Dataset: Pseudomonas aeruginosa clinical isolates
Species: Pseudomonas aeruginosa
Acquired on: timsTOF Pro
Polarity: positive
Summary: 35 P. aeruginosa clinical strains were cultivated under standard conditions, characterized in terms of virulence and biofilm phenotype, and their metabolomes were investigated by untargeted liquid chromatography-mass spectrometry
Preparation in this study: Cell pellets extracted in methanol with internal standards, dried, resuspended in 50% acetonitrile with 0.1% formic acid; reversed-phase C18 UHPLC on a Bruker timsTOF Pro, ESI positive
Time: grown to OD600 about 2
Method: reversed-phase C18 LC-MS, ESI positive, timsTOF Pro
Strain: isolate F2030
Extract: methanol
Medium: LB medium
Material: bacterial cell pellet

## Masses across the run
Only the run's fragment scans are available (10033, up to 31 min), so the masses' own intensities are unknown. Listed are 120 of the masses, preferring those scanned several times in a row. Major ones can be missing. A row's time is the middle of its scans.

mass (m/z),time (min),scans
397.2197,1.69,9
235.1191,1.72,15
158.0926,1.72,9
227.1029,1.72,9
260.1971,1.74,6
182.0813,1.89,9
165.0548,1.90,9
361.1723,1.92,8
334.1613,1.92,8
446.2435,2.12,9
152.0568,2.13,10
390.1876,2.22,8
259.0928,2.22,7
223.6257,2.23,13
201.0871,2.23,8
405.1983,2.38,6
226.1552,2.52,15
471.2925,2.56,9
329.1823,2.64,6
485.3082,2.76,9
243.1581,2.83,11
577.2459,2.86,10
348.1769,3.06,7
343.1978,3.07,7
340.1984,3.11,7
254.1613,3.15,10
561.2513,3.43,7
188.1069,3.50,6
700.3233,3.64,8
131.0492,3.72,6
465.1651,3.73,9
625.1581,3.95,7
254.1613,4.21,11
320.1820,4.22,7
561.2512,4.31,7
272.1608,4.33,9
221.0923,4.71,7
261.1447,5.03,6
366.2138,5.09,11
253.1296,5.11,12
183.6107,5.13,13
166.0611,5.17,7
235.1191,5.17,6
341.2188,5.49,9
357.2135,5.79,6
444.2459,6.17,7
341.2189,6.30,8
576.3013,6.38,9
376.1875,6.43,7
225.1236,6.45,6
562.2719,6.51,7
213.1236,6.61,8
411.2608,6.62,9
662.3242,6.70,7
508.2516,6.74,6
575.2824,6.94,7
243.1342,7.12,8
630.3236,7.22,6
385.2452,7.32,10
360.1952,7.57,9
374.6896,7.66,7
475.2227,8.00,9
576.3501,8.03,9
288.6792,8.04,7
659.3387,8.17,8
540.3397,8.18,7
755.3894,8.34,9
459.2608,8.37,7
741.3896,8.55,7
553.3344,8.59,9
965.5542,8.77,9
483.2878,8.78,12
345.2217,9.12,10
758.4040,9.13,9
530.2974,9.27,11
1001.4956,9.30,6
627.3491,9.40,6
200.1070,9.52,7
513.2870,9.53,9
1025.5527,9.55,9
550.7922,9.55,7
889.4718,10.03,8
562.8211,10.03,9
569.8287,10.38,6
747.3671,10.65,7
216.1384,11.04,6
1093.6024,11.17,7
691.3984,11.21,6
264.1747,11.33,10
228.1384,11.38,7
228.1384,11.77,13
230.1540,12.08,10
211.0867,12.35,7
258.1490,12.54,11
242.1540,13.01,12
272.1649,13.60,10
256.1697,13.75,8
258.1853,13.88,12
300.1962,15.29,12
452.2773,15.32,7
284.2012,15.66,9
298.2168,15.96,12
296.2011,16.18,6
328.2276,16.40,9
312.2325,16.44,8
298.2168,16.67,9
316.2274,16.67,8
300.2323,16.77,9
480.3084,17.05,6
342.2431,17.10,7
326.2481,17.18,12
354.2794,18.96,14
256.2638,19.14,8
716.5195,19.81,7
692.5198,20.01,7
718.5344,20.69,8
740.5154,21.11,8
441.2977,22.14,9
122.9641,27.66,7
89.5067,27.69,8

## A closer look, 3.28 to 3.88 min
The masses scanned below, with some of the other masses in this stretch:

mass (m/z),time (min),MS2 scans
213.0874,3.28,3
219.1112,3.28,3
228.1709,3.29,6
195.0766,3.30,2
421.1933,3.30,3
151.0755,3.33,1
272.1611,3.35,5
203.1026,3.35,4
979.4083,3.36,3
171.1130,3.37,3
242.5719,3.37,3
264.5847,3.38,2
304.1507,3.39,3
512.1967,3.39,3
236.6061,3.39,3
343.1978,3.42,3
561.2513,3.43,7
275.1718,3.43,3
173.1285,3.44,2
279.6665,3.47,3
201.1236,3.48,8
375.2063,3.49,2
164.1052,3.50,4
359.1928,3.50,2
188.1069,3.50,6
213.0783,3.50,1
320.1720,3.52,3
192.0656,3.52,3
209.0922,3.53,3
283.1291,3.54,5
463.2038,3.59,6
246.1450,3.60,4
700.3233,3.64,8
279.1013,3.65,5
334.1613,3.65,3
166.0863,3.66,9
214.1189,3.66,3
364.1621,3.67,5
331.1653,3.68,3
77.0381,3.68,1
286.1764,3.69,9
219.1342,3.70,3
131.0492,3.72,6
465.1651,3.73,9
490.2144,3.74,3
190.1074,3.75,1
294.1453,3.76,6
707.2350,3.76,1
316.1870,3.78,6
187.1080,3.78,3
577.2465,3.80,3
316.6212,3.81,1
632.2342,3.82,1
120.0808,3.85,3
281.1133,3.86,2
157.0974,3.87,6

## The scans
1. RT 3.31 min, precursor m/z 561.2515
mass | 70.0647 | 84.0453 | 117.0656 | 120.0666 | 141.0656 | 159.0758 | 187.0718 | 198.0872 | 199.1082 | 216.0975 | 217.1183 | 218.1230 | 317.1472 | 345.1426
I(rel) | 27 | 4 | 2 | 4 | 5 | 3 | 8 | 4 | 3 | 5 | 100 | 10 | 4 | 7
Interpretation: Likely formula C22H36N6O11 ([M+H]+, ion C22H37N6O11+). Likely class: Polypeptides.
Peak assignments: m/z 217.1183 C9H17N2O4+; m/z 216.0975 C8H14N3O4+; m/z 198.0872 C8H12N3O3+; m/z 187.0718 C7H11N2O4+; m/z 141.0656 C6H9N2O2+; m/z 84.0453 C4H6NO+; m/z 70.0647 C4H8N+

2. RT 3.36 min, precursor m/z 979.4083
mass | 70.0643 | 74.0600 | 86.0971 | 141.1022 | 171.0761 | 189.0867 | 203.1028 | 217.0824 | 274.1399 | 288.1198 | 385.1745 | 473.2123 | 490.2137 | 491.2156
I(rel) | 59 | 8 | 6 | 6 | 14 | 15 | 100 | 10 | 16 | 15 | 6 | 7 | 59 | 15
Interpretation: Small ions: 171.0761 C7H11N2O3+, 141.1022 C7H13N2O+, 86.0971 C5H12N+, 74.0600 C3H8NO+.

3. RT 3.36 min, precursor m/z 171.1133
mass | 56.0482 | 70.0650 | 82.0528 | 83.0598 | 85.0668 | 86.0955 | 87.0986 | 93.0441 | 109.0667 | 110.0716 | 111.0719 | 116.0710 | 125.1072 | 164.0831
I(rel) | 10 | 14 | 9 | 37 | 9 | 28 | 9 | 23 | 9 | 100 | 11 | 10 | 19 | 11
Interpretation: Composition C8H15N2O2+; not identified further. A better scan would help confirm this.

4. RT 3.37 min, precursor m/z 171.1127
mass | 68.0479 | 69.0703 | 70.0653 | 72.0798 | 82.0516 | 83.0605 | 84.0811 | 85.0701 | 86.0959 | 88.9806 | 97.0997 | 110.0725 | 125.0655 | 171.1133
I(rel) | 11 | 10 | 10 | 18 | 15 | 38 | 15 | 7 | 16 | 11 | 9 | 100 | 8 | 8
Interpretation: Likely formula C8H14N2O2 ([M+H]+, ion C8H15N2O2+).
Peak assignments: m/z 171.1133 C8H15N2O2+ (precursor); m/z 86.0959 C5H12N+ loss of C3H3NO2; m/z 84.0811 C5H10N+ loss of C3H5NO2; m/z 83.0605 C4H7N2+ loss of C4H8O2; m/z 70.0653 C4H8N+; m/z 69.0703 C5H9+

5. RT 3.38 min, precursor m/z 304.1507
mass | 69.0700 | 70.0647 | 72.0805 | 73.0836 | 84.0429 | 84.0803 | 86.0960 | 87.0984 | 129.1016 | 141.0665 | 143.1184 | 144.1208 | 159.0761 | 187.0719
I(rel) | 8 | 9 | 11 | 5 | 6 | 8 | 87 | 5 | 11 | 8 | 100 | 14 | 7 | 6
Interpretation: Likely formula C12H21N3O6 ([M+H]+, ion C12H22N3O6+).
Peak assignments: m/z 187.0719 C7H11N2O4+; m/z 159.0761 C6H11N2O3+; m/z 143.1184 C7H15N2O+; m/z 141.0665 C6H9N2O2+; m/z 129.1016 C6H13N2O+; m/z 86.0960 C5H12N+; m/z 84.0803 C5H10N+; m/z 72.0805 C4H10N+; m/z 70.0647 C4H8N+; m/z 69.0700 C5H9+
Possible structures for C12H21N3O6 [M+H]+ (probability): Gly-Ile-Asp, CCC(C)C(NC(=O)CN)C(=O)NC(CC(=O)O)C(=O)O 0.09; Gly-Leu-Asp, CC(C)CC(NC(=O)CN)C(=O)NC(CC(=O)O)C(=O)O 0.04; none of these 0.87

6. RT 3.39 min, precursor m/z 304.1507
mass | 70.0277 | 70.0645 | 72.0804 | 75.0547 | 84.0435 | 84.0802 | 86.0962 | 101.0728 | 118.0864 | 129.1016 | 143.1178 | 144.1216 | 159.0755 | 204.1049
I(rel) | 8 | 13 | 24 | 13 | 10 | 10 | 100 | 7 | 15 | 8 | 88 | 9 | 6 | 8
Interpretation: Likely formula C12H21N3O6 ([M+H]+, ion C12H22N3O6+).
Peak assignments: m/z 159.0755 C6H11N2O3+; m/z 143.1178 C7H15N2O+; m/z 129.1016 C6H13N2O+; m/z 118.0864 C5H12NO2+; m/z 86.0962 C5H12N+; m/z 84.0802 C5H10N+; m/z 84.0435 C4H6NO+; m/z 75.0547 C2H7N2O+; m/z 72.0804 C4H10N+; m/z 70.0645 C4H8N+
Possible structures for C12H21N3O6 [M+H]+ (probability): Gly-Ile-Asp, CCC(C)C(NC(=O)CN)C(=O)NC(CC(=O)O)C(=O)O 0.09; Gly-Leu-Asp, CC(C)CC(NC(=O)CN)C(=O)NC(CC(=O)O)C(=O)O 0.04; none of these 0.87

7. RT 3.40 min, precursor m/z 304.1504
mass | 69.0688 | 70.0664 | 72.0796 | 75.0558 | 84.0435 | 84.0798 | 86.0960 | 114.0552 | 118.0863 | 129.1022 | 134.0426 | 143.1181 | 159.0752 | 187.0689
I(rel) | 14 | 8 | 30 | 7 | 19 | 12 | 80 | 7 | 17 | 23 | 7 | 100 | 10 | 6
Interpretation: Likely formula C12H21N3O6 ([M+H]+, ion C12H22N3O6+).
Peak assignments: m/z 143.1181 C7H15N2O+; m/z 129.1022 C6H13N2O+; m/z 118.0863 C5H12NO2+; m/z 114.0552 C5H8NO2+; m/z 86.0960 C5H12N+; m/z 84.0798 C5H10N+; m/z 84.0435 C4H6NO+; m/z 75.0558 C2H7N2O+
Possible structures for C12H21N3O6 [M+H]+ (probability): Gly-Ile-Asp, CCC(C)C(NC(=O)CN)C(=O)NC(CC(=O)O)C(=O)O 0.09; Gly-Leu-Asp, CC(C)CC(NC(=O)CN)C(=O)NC(CC(=O)O)C(=O)O 0.04; none of these 0.87

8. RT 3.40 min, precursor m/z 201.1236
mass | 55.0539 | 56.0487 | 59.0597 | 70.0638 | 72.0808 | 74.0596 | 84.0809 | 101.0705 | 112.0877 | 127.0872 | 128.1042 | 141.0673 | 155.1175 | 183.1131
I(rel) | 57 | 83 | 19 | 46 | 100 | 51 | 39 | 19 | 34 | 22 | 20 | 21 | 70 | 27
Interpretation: Composition C9H17N2O3+; not identified further. Possibly formed in the source.
Peak assignments: m/z 183.1131 C9H15N2O2+ loss of H2O; m/z 155.1175 C8H15N2O+ loss of CH2O2; m/z 127.0872 C6H11N2O+ loss of C3H6O2; m/z 101.0705 C4H9N2O+; m/z 84.0809 C5H10N+; m/z 74.0596 C3H8NO+; m/z 72.0808 C4H10N+; m/z 59.0597 C2H7N2+; m/z 56.0487 C3H6N+; m/z 55.0539 C4H7+

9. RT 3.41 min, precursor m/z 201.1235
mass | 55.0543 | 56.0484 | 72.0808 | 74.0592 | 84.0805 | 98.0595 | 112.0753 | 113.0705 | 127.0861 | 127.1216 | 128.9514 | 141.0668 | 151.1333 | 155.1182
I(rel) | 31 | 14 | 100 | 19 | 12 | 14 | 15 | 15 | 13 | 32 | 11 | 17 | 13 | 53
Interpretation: Composition C9H17N2O3+; not identified further. Possibly formed in the source.
Peak assignments: m/z 155.1182 C8H15N2O+ loss of CH2O2; m/z 141.0668 C6H9N2O2+ loss of C3H8O; m/z 127.0861 C6H11N2O+ loss of C3H6O2; m/z 113.0705 C5H9N2O+ loss of C4H8O2; m/z 112.0753 C6H10NO+ loss of C3H7NO2; m/z 98.0595 C5H8NO+; m/z 84.0805 C5H10N+; m/z 74.0592 C3H8NO+; m/z 72.0808 C4H10N+; m/z 55.0543 C4H7+

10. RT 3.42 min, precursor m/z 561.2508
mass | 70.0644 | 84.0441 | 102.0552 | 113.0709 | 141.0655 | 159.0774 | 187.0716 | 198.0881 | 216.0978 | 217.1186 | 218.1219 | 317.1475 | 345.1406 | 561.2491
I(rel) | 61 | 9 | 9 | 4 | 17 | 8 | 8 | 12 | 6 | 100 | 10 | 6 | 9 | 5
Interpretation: Likely formula C22H36N6O11 ([M+H]+, ion C22H37N6O11+).
Peak assignments: m/z 561.2491 C22H37N6O11+ (precursor); m/z 217.1186 C9H17N2O4+; m/z 216.0978 C8H14N3O4+; m/z 198.0881 C8H12N3O3+; m/z 187.0716 C7H11N2O4+; m/z 159.0774 C6H11N2O3+; m/z 141.0655 C6H9N2O2+; m/z 113.0709 C5H9N2O+; m/z 102.0552 C4H8NO2+; m/z 84.0441 C4H6NO+; m/z 70.0644 C4H8N+

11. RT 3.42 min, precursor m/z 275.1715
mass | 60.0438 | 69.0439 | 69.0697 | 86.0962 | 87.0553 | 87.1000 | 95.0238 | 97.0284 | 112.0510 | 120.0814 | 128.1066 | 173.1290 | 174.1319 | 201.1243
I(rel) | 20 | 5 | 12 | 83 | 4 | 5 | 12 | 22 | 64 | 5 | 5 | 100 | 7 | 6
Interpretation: Likely formula C11H22N4O4 ([M+H]+, ion C11H23N4O4+).
Peak assignments: m/z 201.1243 C9H17N2O3+ loss of C2H6N2O; m/z 173.1290 C8H17N2O2+; m/z 128.1066 C7H14NO+; m/z 120.0814 C8H10N+; m/z 112.0510 C4H6N3O+; m/z 97.0284 C5H5O2+; m/z 95.0238 C4H3N2O+; m/z 86.0962 C5H12N+; m/z 69.0697 C5H9+; m/z 69.0439 C3H5N2+; m/z 60.0438 C2H6NO+
Possible structures for C11H22N4O4 [M+H]+ (probability): CC(C)CC(NC(=O)C(N)CO)C(=O)NCC(N)=O 0.16; CCC(C)C(NC(=O)C(N)CO)C(=O)NCC(N)=O (in silico) 0.16; none of these 0.68

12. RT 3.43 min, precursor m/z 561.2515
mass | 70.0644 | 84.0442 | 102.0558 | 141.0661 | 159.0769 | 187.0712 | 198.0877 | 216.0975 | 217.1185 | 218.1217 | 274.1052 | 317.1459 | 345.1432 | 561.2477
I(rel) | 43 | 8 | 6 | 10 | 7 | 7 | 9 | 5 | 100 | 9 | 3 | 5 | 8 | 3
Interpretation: Likely formula C22H36N6O11 ([M+H]+, ion C22H37N6O11+). Likely class: Polypeptides.
Peak assignments: m/z 561.2477 C22H37N6O11+ (precursor); m/z 317.1459 C12H21N4O6+; m/z 217.1185 C9H17N2O4+; m/z 216.0975 C8H14N3O4+; m/z 198.0877 C8H12N3O3+; m/z 187.0712 C7H11N2O4+; m/z 159.0769 C6H11N2O3+; m/z 141.0661 C6H9N2O2+; m/z 102.0558 C4H8NO2+; m/z 84.0442 C4H6NO+; m/z 70.0644 C4H8N+

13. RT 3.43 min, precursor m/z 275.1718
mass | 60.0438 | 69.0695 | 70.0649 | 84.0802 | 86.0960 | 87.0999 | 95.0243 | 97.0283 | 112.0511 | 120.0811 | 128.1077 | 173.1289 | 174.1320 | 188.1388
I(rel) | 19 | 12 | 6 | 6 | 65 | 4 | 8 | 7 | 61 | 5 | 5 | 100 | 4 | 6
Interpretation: Likely formula C11H22N4O4 ([M+H]+, ion C11H23N4O4+). Likely class: Carboxylic acids and derivatives.
Peak assignments: m/z 188.1388 C8H18N3O2+ loss of C3H5NO2; m/z 173.1289 C8H17N2O2+; m/z 128.1077 C7H14NO+; m/z 120.0811 C8H10N+; m/z 112.0511 C4H6N3O+; m/z 97.0283 C5H5O2+; m/z 95.0243 C4H3N2O+; m/z 86.0960 C5H12N+; m/z 84.0802 C5H10N+; m/z 70.0649 C4H8N+; m/z 69.0695 C5H9+; m/z 60.0438 C2H6NO+
Possible structures for C11H22N4O4 [M+H]+ (probability): CC(C)CC(NC(=O)C(N)CO)C(=O)NCC(N)=O 0.16; CCC(C)C(NC(=O)C(N)CO)C(=O)NCC(N)=O (in silico) 0.16; none of these 0.68

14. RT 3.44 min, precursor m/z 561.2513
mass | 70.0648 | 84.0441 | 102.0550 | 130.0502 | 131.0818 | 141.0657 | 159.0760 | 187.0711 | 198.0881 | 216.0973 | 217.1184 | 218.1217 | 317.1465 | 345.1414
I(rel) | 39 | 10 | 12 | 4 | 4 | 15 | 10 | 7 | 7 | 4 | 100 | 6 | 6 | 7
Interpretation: Likely formula C22H36N6O11 ([M+H]+, ion C22H37N6O11+). Likely class: Polypeptides.
Peak assignments: m/z 345.1414 C13H21N4O7+; m/z 317.1465 C12H21N4O6+; m/z 217.1184 C9H17N2O4+; m/z 216.0973 C8H14N3O4+; m/z 198.0881 C8H12N3O3+; m/z 187.0711 C7H11N2O4+; m/z 159.0760 C6H11N2O3+; m/z 141.0657 C6H9N2O2+; m/z 130.0502 C5H8NO3+; m/z 102.0550 C4H8NO2+; m/z 84.0441 C4H6NO+; m/z 70.0648 C4H8N+

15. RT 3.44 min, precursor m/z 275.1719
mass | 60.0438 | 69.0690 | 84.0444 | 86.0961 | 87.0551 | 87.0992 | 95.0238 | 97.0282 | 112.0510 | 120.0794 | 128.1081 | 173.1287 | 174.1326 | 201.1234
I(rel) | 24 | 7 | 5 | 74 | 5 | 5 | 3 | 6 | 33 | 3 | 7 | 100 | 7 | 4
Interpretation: Likely formula C11H22N4O4 ([M+H]+, ion C11H23N4O4+).
Peak assignments: m/z 173.1287 C8H17N2O2+; m/z 112.0510 C4H6N3O+; m/z 97.0282 C5H5O2+; m/z 87.0551 C3H7N2O+; m/z 86.0961 C5H12N+; m/z 84.0444 C4H6NO+; m/z 69.0690 C5H9+; m/z 60.0438 C2H6NO+
Possible structures for C11H22N4O4 [M+H]+ (probability): CCC(C)C(NC(=O)C(N)CO)C(=O)NCC(N)=O (in silico) 0.16; CC(C)CC(NC(=O)C(N)CO)C(=O)NCC(N)=O 0.10; none of these 0.74

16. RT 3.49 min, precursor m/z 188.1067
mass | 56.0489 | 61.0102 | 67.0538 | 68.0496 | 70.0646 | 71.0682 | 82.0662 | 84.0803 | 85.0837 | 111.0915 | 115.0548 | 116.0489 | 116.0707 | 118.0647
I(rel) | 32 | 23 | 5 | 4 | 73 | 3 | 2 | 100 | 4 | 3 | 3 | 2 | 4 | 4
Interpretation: Best formula C12H13NO as [M+H]+; not identified further.
Peak assignments: m/z 84.0803 C5H10N+; m/z 70.0646 C4H8N+; m/z 67.0538 C5H7+; m/z 56.0489 C3H6N+

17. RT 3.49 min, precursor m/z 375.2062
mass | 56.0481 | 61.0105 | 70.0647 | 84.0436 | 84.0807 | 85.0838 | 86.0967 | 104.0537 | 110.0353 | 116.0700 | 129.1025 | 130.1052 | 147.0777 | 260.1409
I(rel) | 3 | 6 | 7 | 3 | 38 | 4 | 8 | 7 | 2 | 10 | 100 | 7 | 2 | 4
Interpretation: Comes out with scan 16, and the two masses fit one molecule, C12H13NO, as [M+H]+ there and [2M+H]+ here. From this scan alone: Likely formula C16H30N4O4S ([M+H]+, ion C16H31N4O4S+).
Peak assignments: m/z 129.1025 C6H13N2O+; m/z 116.0700 C5H10NO2+; m/z 104.0537 C4H10NS+; m/z 86.0967 C5H12N+; m/z 84.0807 C5H10N+; m/z 70.0647 C4H8N+; m/z 61.0105 C2H5S+
Possible structures for C16H30N4O4S [M+H]+ (probability): Met-Lys-Pro, CSCCC(N)C(=O)NC(CCCCN)C(=O)N1CCCC1C(=O)O 0.47; Lys-Met-Pro, CSCCC(NC(=O)C(N)CCCCN)C(=O)N1CCCC1C(=O)O 0.04; none of these 0.49

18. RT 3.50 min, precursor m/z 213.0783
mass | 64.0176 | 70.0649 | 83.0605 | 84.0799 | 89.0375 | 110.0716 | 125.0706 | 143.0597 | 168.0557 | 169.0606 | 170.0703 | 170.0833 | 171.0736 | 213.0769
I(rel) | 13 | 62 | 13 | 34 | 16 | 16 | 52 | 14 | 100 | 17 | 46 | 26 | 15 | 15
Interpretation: Losses from the precursor: CH3NO to 168.0557. Small ions: 168.0557 C10H6N3+, 83.0605 C4H7N2+, 70.0649 C4H8N+, 64.0176 C4H2N+. Often a marker: 70.0649 (proline immonium); isomers are possible.

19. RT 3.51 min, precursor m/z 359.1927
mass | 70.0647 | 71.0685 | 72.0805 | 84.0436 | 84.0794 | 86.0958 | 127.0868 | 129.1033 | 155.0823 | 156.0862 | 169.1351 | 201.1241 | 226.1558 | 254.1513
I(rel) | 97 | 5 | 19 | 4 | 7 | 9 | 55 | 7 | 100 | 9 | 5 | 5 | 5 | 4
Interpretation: Likely formula C15H26N4O6 ([M+H]+, ion C15H27N4O6+).
Peak assignments: m/z 226.1558 C11H20N3O2+; m/z 201.1241 C9H17N2O3+; m/z 155.0823 C7H11N2O2+; m/z 127.0868 C6H11N2O+; m/z 86.0958 C5H12N+; m/z 72.0805 C4H10N+; m/z 70.0647 C4H8N+
Possible structures for C15H26N4O6 [M+H]+ (probability): CC(C)C(NC(=O)C1CCCN1C(=O)CN)C(=O)NC(CO)C(=O)O (in silico) 0.19; none of these 0.81

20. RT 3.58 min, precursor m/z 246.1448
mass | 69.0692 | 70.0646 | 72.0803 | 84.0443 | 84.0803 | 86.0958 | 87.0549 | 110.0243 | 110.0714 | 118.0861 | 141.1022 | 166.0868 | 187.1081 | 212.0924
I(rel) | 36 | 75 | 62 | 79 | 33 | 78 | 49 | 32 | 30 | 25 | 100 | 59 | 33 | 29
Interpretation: [M+H]+ of C10H19N3O4; a weak lead is Asn-Leu, CC(C)CC(NC(=O)C(N)CC(N)=O)C(=O)O or something close to it.
Peak assignments: m/z 187.1081 C8H15N2O3+ loss of C2H5NO; m/z 166.0868 C9H12NO2+; m/z 141.1022 C7H13N2O+; m/z 118.0861 C5H12NO2+; m/z 110.0714 C5H8N3+; m/z 110.0243 C5H4NO2+; m/z 87.0549 C3H7N2O+; m/z 86.0958 C5H12N+; m/z 84.0803 C5H10N+; m/z 84.0443 C4H6NO+; m/z 72.0803 C4H10N+; m/z 70.0646 C4H8N+; m/z 69.0692 C5H9+

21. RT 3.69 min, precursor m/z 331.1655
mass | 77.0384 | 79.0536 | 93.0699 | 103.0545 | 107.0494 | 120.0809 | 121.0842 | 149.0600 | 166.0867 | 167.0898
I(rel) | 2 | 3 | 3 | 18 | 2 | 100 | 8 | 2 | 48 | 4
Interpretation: Composition C18H23N2O4+; not identified further. Likely class: Carboxylic acids and derivatives.
Peak assignments: m/z 166.0867 C9H12NO2+; m/z 120.0809 C8H10N+; m/z 103.0545 C8H7+

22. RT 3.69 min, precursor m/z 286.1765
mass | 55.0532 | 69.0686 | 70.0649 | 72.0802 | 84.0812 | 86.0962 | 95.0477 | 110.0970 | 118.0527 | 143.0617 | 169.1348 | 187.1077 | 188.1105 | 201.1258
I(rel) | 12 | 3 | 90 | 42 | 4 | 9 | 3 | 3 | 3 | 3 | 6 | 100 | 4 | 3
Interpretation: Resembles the [M+H]+ spectrum of Valylproline (CC(C)C(N)C(=O)N1CCCC1C(=O)O, m/z 215.1390); the precursor differs by +C3H5NO. Likely C13H23N3O4, observed as [M+H]+. Treat the relationship as a lead only.
Peak assignments: m/z 187.1077 C8H15N2O3+ loss of C5H9NO; m/z 86.0962 C5H12N+; m/z 84.0812 C5H10N+; m/z 72.0802 C4H10N+; m/z 70.0649 C4H8N+

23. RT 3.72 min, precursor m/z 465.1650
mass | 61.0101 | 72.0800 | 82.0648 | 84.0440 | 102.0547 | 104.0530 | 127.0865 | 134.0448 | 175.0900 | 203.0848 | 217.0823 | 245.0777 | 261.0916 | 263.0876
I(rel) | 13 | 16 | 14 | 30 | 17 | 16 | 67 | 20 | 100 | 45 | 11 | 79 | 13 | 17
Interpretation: Likely formula C17H28N4O9S ([M+H]+, ion C17H29N4O9S+). Likely class: Polypeptides.
Peak assignments: m/z 263.0876 C9H15N2O7+; m/z 261.0916 C10H17N2O4S+; m/z 245.0777 C9H13N2O6+; m/z 217.0823 C8H13N2O5+; m/z 175.0900 C7H15N2OS+; m/z 134.0448 C4H8NO4+; m/z 127.0865 C6H11N2O+; m/z 104.0530 C4H10NS+; m/z 102.0547 C4H8NO2+; m/z 84.0440 C4H6NO+; m/z 82.0648 C5H8N+; m/z 72.0800 C4H10N+; m/z 61.0101 C2H5S+
Possible structures for C17H28N4O9S [M+H]+ (probability): CSCCC(NC(=O)C(C)N)C(=O)NC(CCC(=O)O)C(=O)NC(CC(=O)O)C(=O)O (in silico) 0.18; none of these 0.82

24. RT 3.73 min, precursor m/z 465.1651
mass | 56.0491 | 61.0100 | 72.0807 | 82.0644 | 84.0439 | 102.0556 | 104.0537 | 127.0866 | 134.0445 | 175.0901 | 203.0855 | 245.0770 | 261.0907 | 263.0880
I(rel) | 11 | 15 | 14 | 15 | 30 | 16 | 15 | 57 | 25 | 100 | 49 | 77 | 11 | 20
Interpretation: Likely formula C17H28N4O9S ([M+H]+, ion C17H29N4O9S+).
Peak assignments: m/z 263.0880 C9H15N2O7+; m/z 261.0907 C10H17N2O4S+; m/z 245.0770 C9H13N2O6+; m/z 175.0901 C7H15N2OS+; m/z 134.0445 C4H8NO4+; m/z 127.0866 C6H11N2O+; m/z 104.0537 C4H10NS+; m/z 102.0556 C4H8NO2+; m/z 84.0439 C4H6NO+; m/z 82.0644 C5H8N+; m/z 72.0807 C4H10N+; m/z 61.0100 C2H5S+; m/z 56.0491 C3H6N+
Possible structures for C17H28N4O9S [M+H]+ (probability): CSCCC(NC(=O)C(C)N)C(=O)NC(CCC(=O)O)C(=O)NC(CC(=O)O)C(=O)O (in silico) 0.17; none of these 0.83

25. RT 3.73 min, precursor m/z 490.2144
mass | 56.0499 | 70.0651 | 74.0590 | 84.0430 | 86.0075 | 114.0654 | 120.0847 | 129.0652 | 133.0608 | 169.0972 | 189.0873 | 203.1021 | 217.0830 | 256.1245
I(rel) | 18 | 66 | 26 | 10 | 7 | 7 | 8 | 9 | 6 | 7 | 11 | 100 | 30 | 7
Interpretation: Likely formula C19H31N5O10 ([M+H]+, ion C19H32N5O10+).
Peak assignments: m/z 256.1245 C6H18N5O6+; m/z 217.0830 C8H13N2O5+; m/z 203.1021 C8H15N2O4+; m/z 189.0873 C7H13N2O4+; m/z 169.0972 C8H13N2O2+; m/z 133.0608 C4H9N2O3+; m/z 129.0652 C5H9N2O2+; m/z 114.0654 C4H8N3O+; m/z 70.0651 C4H8N+; m/z 56.0499 C3H6N+

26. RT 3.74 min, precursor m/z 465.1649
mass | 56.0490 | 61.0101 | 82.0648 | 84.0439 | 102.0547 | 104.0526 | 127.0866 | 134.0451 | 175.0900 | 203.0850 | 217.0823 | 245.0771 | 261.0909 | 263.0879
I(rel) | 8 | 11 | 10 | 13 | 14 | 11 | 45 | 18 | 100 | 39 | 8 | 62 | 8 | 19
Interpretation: Likely formula C17H28N4O9S ([M+H]+, ion C17H29N4O9S+).
Peak assignments: m/z 263.0879 C9H15N2O7+; m/z 261.0909 C10H17N2O4S+; m/z 245.0771 C9H13N2O6+; m/z 217.0823 C8H13N2O5+; m/z 175.0900 C7H15N2OS+; m/z 134.0451 C4H8NO4+; m/z 127.0866 C6H11N2O+; m/z 104.0526 C4H10NS+; m/z 102.0547 C4H8NO2+; m/z 84.0439 C4H6NO+; m/z 82.0648 C5H8N+; m/z 61.0101 C2H5S+; m/z 56.0490 C3H6N+
Possible structures for C17H28N4O9S [M+H]+ (probability): CSCCC(NC(=O)C(C)N)C(=O)NC(CCC(=O)O)C(=O)NC(CC(=O)O)C(=O)O (in silico) 0.18; none of these 0.82

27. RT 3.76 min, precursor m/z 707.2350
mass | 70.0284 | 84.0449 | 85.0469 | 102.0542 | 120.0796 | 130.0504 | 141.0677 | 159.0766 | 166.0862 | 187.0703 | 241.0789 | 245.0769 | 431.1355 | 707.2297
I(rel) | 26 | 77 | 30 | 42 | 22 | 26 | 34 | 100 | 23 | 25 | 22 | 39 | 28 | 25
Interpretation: Tentative composition C33H36ClN8O8+.
Peak assignments: m/z 707.2297 C33H36ClN8O8+ (precursor); m/z 159.0766 C6H11N2O3+; m/z 130.0504 C5H8NO3+; m/z 102.0542 C4H8NO2+; m/z 84.0449 C4H6NO+; m/z 70.0284 C3H4NO+

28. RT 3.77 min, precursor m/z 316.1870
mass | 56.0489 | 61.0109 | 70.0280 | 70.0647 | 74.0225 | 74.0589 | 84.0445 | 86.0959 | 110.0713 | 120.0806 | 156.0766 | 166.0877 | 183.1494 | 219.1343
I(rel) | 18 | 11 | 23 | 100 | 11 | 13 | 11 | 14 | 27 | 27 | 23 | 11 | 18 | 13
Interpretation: Likely formula C14H25N3O5 ([M+H]+, ion C14H26N3O5+).
Peak assignments: m/z 219.1343 C9H19N2O4+ loss of C5H7NO; m/z 183.1494 C10H19N2O+; m/z 156.0766 C6H10N3O2+; m/z 120.0806 C8H10N+; m/z 110.0713 C5H8N3+; m/z 86.0959 C5H12N+; m/z 84.0445 C4H6NO+; m/z 70.0647 C4H8N+; m/z 70.0280 C3H4NO+; m/z 56.0489 C3H6N+

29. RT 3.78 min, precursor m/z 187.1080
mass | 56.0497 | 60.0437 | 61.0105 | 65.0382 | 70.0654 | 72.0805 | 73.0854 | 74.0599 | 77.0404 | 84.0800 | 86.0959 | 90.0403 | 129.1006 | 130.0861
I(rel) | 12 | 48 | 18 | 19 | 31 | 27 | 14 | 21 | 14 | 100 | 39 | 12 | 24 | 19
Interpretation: Likely formula C8H14N2O3 ([M+H]+, ion C8H15N2O3+). Likely class: Carboxylic acids and derivatives.
Peak assignments: m/z 130.0861 C6H12NO2+ loss of C2H3NO; m/z 86.0959 C5H12N+; m/z 84.0800 C5H10N+; m/z 74.0599 C3H8NO+; m/z 72.0805 C4H10N+; m/z 70.0654 C4H8N+; m/z 65.0382 C5H5+; m/z 60.0437 C2H6NO+; m/z 56.0497 C3H6N+

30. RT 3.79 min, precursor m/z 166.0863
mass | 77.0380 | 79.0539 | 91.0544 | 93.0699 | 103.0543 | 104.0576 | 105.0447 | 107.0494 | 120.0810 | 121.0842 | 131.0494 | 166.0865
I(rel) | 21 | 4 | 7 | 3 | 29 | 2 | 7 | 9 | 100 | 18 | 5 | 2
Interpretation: [M+H]+ of Phenylalanine (C9H11NO2); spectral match. NC(Cc1ccccc1)C(=O)O Isomers are not excluded.
Peak assignments: m/z 166.0865 C9H12NO2+ (precursor); m/z 120.0810 C8H10N+ phenylalanine immonium; m/z 107.0494 C7H7O+ loss of C2H5NO; m/z 103.0543 C8H7+ loss of CH5NO2; m/z 93.0699 C7H9+ (piece *Cc1ccccc1); m/z 91.0544 C7H7+ benzyl/tropylium; m/z 79.0539 C6H7+ (piece *c1ccccc1); m/z 77.0380 C6H5+ phenyl

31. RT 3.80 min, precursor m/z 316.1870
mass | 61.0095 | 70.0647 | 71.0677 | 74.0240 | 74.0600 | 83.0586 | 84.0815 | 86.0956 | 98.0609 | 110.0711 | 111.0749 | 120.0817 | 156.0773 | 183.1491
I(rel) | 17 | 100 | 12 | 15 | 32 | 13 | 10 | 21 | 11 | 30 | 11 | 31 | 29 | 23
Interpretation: Likely formula C14H25N3O5 ([M+H]+, ion C14H26N3O5+).
Peak assignments: m/z 183.1491 C10H19N2O+; m/z 156.0773 C6H10N3O2+; m/z 120.0817 C8H10N+; m/z 110.0711 C5H8N3+; m/z 98.0609 C5H8NO+; m/z 86.0956 C5H12N+; m/z 84.0815 C5H10N+; m/z 74.0600 C3H8NO+; m/z 74.0240 C2H4NO2+; m/z 70.0647 C4H8N+

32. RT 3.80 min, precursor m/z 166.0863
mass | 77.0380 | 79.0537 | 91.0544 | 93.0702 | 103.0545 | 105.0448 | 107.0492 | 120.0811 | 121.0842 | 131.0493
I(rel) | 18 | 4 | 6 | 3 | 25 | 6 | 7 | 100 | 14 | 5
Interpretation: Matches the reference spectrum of Phenylalanine. Formula C9H11NO2, ion [M+H]+, structure NC(Cc1ccccc1)C(=O)O.
Peak assignments: m/z 120.0811 C8H10N+ phenylalanine immonium; m/z 107.0492 C7H7O+ loss of C2H5NO; m/z 103.0545 C8H7+ loss of CH5NO2; m/z 93.0702 C7H9+ (piece *Cc1ccccc1); m/z 91.0544 C7H7+ benzyl/tropylium; m/z 79.0537 C6H7+ (piece *c1ccccc1); m/z 77.0380 C6H5+ phenyl

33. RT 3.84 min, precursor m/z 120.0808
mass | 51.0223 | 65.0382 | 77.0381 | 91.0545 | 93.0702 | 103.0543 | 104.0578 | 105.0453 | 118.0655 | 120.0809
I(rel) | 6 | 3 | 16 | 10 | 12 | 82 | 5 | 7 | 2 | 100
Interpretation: Composition C8H10N+; not identified further. Possibly formed in the source.
Peak assignments: m/z 120.0809 C8H10N+ (precursor); m/z 103.0543 C8H7+ loss of NH3; m/z 93.0702 C7H9+ loss of HCN; m/z 91.0545 C7H7+ loss of CH3N; m/z 77.0381 C6H5+ loss of C2H5N; m/z 51.0223 C4H3+ loss of C4H7N

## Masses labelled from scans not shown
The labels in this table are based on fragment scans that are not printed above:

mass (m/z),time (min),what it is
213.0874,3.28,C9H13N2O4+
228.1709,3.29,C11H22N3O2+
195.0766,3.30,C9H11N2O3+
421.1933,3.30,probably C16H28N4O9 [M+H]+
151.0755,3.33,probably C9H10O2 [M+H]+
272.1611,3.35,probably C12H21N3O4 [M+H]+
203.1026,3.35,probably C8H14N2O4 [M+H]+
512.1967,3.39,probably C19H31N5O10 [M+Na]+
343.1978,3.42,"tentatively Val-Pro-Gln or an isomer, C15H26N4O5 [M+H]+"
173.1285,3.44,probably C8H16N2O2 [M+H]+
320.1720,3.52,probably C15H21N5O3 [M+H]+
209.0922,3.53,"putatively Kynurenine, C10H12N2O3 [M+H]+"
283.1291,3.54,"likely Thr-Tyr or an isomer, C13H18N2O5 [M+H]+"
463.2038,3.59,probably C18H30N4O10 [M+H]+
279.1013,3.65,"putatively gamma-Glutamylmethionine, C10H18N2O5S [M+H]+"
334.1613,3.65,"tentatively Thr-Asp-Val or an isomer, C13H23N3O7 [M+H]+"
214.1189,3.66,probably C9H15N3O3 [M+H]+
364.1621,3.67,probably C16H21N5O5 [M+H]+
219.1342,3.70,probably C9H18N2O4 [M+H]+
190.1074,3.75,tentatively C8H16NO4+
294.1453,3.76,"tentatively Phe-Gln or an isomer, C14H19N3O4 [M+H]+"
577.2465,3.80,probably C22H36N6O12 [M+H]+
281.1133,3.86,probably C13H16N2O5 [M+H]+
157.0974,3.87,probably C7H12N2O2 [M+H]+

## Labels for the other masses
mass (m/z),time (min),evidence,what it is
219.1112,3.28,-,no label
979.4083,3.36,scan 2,no label
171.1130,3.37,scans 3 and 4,probably C8H14N2O2 [M+H]+
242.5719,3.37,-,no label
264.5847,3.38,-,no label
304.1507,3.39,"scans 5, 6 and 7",probably C12H21N3O6 [M+H]+
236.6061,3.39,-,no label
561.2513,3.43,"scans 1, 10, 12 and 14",probably C22H36N6O11 [M+H]+
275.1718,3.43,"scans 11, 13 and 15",probably C11H22N4O4 [M+H]+
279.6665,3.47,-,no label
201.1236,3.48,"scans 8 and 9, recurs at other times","C9H17N2O3+ (perhaps background, or a peak's tail)"
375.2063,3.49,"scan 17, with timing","probably C16H30N4O4S [M+H]+, though it may just be [2M+H]+ of the molecule that gives 188.1069 (C12H13NO)"
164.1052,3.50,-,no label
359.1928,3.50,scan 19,probably C15H26N4O6 [M+H]+
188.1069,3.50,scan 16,probably C12H13NO [M+H]+
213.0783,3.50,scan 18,no label
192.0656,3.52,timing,probably [M+H-NH3]+ of the molecule that gives 209.0922 (putatively Kynurenine)
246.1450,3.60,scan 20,"tentatively Asn-Leu or an isomer, C10H19N3O4 [M+H]+"
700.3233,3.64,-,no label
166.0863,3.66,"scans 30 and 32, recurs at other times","putatively Phenylalanine, C9H11NO2 [M+H]+ (perhaps background, or a peak's tail)"
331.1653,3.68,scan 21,C18H23N2O4+
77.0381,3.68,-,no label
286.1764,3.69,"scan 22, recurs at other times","probably C13H23N3O4 [M+H]+ (perhaps background, or a peak's tail)"
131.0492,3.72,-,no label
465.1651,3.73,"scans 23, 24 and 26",probably C17H28N4O9S [M+H]+
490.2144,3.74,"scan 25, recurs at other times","probably C19H31N5O10 [M+H]+ (perhaps background, or a peak's tail)"
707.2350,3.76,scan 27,tentatively C33H36ClN8O8+
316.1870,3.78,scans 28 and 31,probably C14H25N3O5 [M+H]+
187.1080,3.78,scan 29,probably C8H14N2O3 [M+H]+
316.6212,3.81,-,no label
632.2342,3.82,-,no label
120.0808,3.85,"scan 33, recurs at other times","C8H10N+ (perhaps background, or a peak's tail)"

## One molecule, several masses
- At 3.53 min, 2 masses probably come from one molecule, putatively Kynurenine (C10H12N2O3): 209.0922 [M+H]+ and 192.0656 [M+H-NH3]+.